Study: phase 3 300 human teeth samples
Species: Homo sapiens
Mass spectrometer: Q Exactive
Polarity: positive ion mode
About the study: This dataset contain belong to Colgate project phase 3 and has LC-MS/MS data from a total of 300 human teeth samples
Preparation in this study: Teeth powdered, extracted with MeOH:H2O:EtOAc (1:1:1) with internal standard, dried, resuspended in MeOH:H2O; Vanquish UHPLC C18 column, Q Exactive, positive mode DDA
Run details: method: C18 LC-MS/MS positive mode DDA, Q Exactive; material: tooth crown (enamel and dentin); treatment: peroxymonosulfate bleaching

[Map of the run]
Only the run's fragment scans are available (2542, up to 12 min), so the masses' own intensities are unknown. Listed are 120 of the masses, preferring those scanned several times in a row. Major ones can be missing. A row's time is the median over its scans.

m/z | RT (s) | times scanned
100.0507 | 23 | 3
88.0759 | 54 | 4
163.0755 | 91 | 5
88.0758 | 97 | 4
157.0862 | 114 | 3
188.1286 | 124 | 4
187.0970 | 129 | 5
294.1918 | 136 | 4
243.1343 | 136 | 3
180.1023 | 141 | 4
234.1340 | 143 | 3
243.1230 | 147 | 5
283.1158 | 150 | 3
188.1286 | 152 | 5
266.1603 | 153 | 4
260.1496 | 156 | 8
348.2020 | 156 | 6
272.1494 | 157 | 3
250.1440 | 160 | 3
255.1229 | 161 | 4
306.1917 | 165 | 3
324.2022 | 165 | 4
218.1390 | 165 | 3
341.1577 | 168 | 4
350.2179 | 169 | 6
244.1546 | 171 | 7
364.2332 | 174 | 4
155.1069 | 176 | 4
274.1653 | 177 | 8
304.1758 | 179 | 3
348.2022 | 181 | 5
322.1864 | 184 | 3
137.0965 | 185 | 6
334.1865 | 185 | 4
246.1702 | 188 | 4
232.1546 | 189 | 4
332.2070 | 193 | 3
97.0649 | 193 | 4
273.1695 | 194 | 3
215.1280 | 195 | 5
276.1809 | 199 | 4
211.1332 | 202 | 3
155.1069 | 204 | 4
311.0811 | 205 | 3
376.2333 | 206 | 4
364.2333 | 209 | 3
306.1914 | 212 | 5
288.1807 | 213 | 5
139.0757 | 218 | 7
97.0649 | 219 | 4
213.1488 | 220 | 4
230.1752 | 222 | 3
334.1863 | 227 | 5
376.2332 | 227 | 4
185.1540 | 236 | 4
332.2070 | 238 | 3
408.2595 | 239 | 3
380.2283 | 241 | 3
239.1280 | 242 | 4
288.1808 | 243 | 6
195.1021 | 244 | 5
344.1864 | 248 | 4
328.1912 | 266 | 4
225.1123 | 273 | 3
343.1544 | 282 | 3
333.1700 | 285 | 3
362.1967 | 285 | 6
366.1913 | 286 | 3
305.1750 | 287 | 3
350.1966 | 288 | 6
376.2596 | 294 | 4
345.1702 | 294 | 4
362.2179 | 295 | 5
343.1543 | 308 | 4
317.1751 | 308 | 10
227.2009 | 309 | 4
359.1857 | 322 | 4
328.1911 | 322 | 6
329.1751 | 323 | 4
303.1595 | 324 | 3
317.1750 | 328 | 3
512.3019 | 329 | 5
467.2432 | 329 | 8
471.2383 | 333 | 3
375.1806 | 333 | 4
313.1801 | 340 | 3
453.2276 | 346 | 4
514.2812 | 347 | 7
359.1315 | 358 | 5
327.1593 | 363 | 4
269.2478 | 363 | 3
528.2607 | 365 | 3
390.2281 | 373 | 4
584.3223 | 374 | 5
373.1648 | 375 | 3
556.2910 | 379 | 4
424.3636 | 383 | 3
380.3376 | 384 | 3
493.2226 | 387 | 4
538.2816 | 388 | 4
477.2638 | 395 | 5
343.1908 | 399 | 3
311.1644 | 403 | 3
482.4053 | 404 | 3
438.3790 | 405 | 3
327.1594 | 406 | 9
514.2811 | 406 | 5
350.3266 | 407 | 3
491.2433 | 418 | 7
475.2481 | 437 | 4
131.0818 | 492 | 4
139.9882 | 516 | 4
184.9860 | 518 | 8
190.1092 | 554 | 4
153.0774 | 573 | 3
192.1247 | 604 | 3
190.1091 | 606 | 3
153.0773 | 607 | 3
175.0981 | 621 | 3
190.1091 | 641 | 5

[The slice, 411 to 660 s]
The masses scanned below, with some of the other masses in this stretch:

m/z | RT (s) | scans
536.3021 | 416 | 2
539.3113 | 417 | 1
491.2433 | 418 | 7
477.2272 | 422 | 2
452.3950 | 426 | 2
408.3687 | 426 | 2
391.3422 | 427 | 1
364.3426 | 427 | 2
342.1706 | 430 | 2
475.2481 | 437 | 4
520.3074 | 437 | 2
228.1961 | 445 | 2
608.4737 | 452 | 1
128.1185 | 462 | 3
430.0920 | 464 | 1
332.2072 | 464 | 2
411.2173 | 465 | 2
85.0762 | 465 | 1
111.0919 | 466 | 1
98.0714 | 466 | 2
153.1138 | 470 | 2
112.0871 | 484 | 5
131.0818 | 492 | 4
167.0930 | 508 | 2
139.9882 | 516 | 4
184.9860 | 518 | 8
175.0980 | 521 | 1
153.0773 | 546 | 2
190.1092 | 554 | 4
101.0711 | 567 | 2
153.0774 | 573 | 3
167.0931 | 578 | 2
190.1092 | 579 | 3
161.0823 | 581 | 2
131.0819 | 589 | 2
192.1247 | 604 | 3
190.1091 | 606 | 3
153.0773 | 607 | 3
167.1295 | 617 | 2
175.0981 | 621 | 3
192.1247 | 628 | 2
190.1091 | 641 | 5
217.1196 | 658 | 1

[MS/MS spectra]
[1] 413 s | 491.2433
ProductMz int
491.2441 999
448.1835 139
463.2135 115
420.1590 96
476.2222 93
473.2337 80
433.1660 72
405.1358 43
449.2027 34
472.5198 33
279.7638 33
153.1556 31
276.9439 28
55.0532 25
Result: Neutral losses: H2O to 473.2337, C2H4 to 463.2135.

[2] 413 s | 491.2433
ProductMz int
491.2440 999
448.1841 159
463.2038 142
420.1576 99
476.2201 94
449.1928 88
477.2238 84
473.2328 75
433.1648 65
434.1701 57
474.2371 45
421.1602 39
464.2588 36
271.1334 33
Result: Neutral losses: H2O to 473.2328.

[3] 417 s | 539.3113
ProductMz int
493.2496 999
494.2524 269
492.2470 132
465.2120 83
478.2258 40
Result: Tentative formulas, best first: C31H43N2O6+ 0.12.

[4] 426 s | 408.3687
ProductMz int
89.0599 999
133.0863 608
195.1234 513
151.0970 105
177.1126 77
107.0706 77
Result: Tentatively 2-[2-[2-(2-tetradecoxyethoxy)ethoxy]ethoxy]ethanol, CCCCCCCCCCCCCCOCCOCCOCCOCCO or a related isomer (C22H46O5, [M+NH4]+). Confidence 0.65. Likely class: Organooxygen compounds.
Peak assignments: m/z 107.0706 C4H11O3+; m/z 151.0970 C6H15O4+; m/z 195.1234 C8H19O5+

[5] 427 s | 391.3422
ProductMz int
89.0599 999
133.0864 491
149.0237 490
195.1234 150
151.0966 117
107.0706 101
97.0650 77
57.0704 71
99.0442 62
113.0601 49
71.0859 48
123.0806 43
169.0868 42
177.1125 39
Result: Comes out with scan 4, and the two masses fit one molecule, C22H46O5, as [M+NH4]+ there and [M+H]+ here. The ion is then C22H47O5+.
Chance of each structure for C22H46O5 [M+H]+: 2-[2-[2-(2-tetradecoxyethoxy)ethoxy]ethoxy]ethanol, CCCCCCCCCCCCCCOCCOCCOCCOCCO: 0.49; not listed: 0.51
Peak assignments: m/z 57.0704 C4H9+; m/z 71.0859 C5H11+; m/z 97.0650 C6H9O+; m/z 99.0442 C5H7O2+; m/z 107.0706 C4H11O3+; m/z 113.0601 C6H9O2+; m/z 151.0966 C6H15O4+; m/z 195.1234 C8H19O5+

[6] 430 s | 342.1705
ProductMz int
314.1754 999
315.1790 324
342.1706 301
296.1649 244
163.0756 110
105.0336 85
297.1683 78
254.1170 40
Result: The ion is C20H24NO4+. Confidence 1.00.
Peak assignments: m/z 105.0336 C7H5O+; m/z 163.0756 C10H11O2+; m/z 254.1170 C16H16NO2+ (C4H8O2 lost); m/z 296.1649 C19H22NO2+ (CH2O2 lost); m/z 314.1754 C19H24NO3+ (CO lost); m/z 342.1706 C20H24NO4+ precursor

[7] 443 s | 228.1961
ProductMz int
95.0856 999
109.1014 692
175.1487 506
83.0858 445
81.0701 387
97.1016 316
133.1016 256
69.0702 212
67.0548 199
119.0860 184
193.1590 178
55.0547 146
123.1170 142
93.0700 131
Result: The ion is C13H26NO2+. Confidence 1.00.
Peak assignments: m/z 55.0547 C4H7+; m/z 67.0548 C5H7+; m/z 69.0702 C5H9+; m/z 81.0701 C6H9+; m/z 83.0858 C6H11+; m/z 93.0700 C7H9+; m/z 95.0856 C7H11+; m/z 97.1016 C7H13+; m/z 109.1014 C8H13+; m/z 119.0860 C9H11+; m/z 123.1170 C9H15+; m/z 133.1016 C10H13+; m/z 175.1487 C13H19+ (2 H2O + NH3 lost); m/z 193.1590 C13H21O+ (H2O + NH3 lost)

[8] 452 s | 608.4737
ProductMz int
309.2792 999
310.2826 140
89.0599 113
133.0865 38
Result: C32H66NO9+; most likely C32H62O9 as [M+NH4]+. No structure assigned. Confidence 1.00.
Chance of each structure for C32H62O9 [M+NH4]+: CCCCCCCCC=CCCCCCCCC(=O)OCCOCCOCCOCCOCCOCCOCCO (in silico): 0.21; not listed: 0.79
Peak assignments: m/z 309.2792 C20H37O2+

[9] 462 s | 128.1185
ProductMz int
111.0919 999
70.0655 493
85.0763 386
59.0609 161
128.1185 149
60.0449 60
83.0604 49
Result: The ion is C6H14N3+. Confidence 1.00.
Chance of each structure for C6H13N3 [M+H]+: 2-(2-methyl-4,5-dihydroimidazol-1-yl)ethanamine, CC1=NCCN1CCN: 0.10; not listed: 0.90
Peak assignments: m/z 59.0609 C2H7N2+ (C4H7N lost); m/z 70.0655 C4H8N+ (C2H6N2 lost); m/z 83.0604 C4H7N2+ (C2H7N lost); m/z 85.0763 C4H9N2+ (C2H5N lost); m/z 111.0919 C6H11N2+ (NH3 lost); m/z 128.1185 C6H14N3+ precursor

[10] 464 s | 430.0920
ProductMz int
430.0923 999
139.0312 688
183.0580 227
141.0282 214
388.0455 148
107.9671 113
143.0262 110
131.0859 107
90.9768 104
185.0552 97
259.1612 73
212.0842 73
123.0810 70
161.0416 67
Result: Neutral losses: C3H6 to 388.0455. By mass alone: 131.0859 C10H11+.

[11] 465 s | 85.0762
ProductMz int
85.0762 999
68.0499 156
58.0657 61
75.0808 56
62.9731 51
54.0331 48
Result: C4H9N2+; most likely C4H8N2 as [M+H]+. No structure assigned. Confidence 0.90.
Chance of each structure for C4H8N2 [M+H]+: buta-1,3-diene-2,3-diamine, C=C(N)C(=C)N: 0.10; 2-(azirin-1-yl)ethanamine, NCCN1C=C1 (in silico): 0.07; (1-methylazirin-2-yl)methanamine, CN1C=C1CN: 0.05; not listed: 0.78
Peak assignments: m/z 54.0331 C3H4N+ (CH5N lost); m/z 58.0657 C3H8N+ (HCN lost); m/z 68.0499 C4H6N+ (NH3 lost); m/z 85.0762 C4H9N2+ precursor

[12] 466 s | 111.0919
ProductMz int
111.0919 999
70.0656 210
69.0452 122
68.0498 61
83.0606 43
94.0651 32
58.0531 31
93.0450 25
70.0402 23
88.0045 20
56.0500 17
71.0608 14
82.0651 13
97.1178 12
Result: The ion is C6H11N2+. Confidence 1.00.
Peak assignments: m/z 56.0500 C3H6N+ (C3H5N lost); m/z 68.0498 C4H6N+ (C2H5N lost); m/z 69.0452 C3H5N2+ (C3H6 lost); m/z 70.0656 C4H8N+ (C2H3N lost); m/z 71.0608 C3H7N2+ (C3H4 lost); m/z 82.0651 C5H8N+ (CH3N lost); m/z 83.0606 C4H7N2+ (C2H4 lost); m/z 94.0651 C6H8N+ (NH3 lost); m/z 111.0919 C6H11N2+ precursor

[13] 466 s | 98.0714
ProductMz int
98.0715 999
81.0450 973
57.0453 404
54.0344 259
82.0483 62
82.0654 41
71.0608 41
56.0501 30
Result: The ion is C4H8N3+. Confidence 1.00.
Peak assignments: m/z 54.0344 C3H4N+ (CH4N2 lost); m/z 57.0453 C2H5N2+ (C2H3N lost); m/z 71.0608 C3H7N2+ (HCN lost); m/z 81.0450 C4H5N2+ (NH3 lost); m/z 98.0715 C4H8N3+ precursor

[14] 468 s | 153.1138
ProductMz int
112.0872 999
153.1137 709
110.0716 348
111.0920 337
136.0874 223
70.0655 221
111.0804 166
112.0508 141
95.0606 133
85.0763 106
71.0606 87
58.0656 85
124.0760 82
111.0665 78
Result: The ion is C7H13N4+. Confidence 0.98.
Peak assignments: m/z 58.0656 C3H8N+ (C4H5N3 lost); m/z 70.0655 C4H8N+ (C3H5N3 lost); m/z 71.0606 C3H7N2+ (C4H6N2 lost); m/z 85.0763 C4H9N2+ (C3H4N2 lost); m/z 95.0606 C5H7N2+ (C2H6N2 lost); m/z 110.0716 C5H8N3+ (C2H5N lost); m/z 111.0665 C4H7N4+ (C3H6 lost); m/z 111.0920 C6H11N2+ (CH2N2 lost); m/z 112.0872 C5H10N3+ (C2H3N lost); m/z 136.0874 C7H10N3+ (NH3 lost); m/z 153.1137 C7H13N4+ precursor

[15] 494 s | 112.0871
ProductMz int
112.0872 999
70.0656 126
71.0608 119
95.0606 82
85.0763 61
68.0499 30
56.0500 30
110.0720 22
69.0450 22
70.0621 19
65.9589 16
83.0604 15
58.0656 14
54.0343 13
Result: The ion is C5H10N3+. Confidence 1.00.
Peak assignments: m/z 54.0343 C3H4N+ (C2H6N2 lost); m/z 56.0500 C3H6N+ (C2H4N2 lost); m/z 58.0656 C3H8N+ (C2H2N2 lost); m/z 68.0499 C4H6N+ (CH4N2 lost); m/z 69.0450 C3H5N2+ (C2H5N lost); m/z 70.0656 C4H8N+ (CH2N2 lost); m/z 71.0608 C3H7N2+ (C2H3N lost); m/z 83.0604 C4H7N2+ (CH3N lost); m/z 85.0763 C4H9N2+ (HCN lost); m/z 95.0606 C5H7N2+ (NH3 lost); m/z 112.0872 C5H10N3+ precursor

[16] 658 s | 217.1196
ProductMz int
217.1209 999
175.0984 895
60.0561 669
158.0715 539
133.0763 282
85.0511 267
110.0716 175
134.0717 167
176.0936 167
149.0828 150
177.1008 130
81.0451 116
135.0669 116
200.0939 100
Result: C10H13N6+; most likely C10H12N6 as [M+H]+. No structure assigned. Confidence 0.97.
Peak assignments: m/z 81.0451 C4H5N2+; m/z 110.0716 C5H8N3+; m/z 133.0763 C8H9N2+ (C2H4N4 lost); m/z 134.0717 C7H8N3+ (C3H5N3 lost); m/z 135.0669 C6H7N4+ (C4H6N2 lost); m/z 149.0828 C7H9N4+ (C3H4N2 lost); m/z 158.0715 C9H8N3+ (CH5N3 lost); m/z 175.0984 C9H11N4+ (CH2N2 lost); m/z 176.0936 C8H10N5+ (C2H3N lost); m/z 200.0939 C10H10N5+ (NH3 lost); m/z 217.1209 C10H13N6+ precursor

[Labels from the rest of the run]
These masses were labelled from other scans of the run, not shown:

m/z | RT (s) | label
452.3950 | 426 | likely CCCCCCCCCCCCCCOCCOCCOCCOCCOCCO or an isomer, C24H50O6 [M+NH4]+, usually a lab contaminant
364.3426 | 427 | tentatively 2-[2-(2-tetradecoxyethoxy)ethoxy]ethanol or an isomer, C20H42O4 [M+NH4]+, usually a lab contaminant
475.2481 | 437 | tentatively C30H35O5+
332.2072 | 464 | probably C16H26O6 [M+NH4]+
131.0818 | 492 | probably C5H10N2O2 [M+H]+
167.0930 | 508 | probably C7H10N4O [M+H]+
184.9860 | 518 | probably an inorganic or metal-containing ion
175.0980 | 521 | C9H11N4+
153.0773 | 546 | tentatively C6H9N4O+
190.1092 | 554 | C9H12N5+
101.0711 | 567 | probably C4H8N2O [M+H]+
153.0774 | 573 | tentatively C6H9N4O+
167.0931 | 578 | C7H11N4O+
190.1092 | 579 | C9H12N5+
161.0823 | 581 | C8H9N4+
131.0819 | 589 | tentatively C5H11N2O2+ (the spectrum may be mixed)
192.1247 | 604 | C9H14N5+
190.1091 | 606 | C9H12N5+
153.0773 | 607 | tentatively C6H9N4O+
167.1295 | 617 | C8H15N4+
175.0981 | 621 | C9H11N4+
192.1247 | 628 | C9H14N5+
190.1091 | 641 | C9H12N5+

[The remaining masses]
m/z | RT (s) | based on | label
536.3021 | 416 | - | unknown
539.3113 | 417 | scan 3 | unknown
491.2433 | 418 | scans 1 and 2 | unknown
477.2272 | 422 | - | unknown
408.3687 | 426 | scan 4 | tentatively 2-[2-[2-(2-tetradecoxyethoxy)ethoxy]ethoxy]ethanol or an isomer, C22H46O5 [M+NH4]+, usually a lab contaminant
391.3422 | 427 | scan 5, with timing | probably [M+H]+ of the molecule that gives 408.3687 (C22H46O5), usually a lab contaminant
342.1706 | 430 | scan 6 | C20H24NO4+
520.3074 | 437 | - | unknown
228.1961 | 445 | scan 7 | C13H26NO2+
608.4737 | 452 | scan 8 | probably C32H62O9 [M+NH4]+
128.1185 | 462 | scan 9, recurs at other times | C6H14N3+ (perhaps background, or a peak's tail)
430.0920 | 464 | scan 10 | unknown
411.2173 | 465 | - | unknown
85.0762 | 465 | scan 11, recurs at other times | probably C4H8N2 [M+H]+ (perhaps background, or a peak's tail)
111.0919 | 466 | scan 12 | C6H11N2+
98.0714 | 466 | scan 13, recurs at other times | C4H8N3+ (perhaps background, or a peak's tail)
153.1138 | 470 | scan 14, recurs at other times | C7H13N4+ (perhaps background, or a peak's tail)
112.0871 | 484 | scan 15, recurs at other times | C5H10N3+ (perhaps background, or a peak's tail)
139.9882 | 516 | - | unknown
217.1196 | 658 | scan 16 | probably C10H12N6 [M+H]+

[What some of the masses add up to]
- At 426 s, 2 masses probably come from one molecule, tentatively 2-[2-[2-(2-tetradecoxyethoxy)ethoxy]ethoxy]ethanol or an isomer (C22H46O5), usually a lab contaminant: 408.3687 [M+NH4]+ and 391.3422 [M+H]+.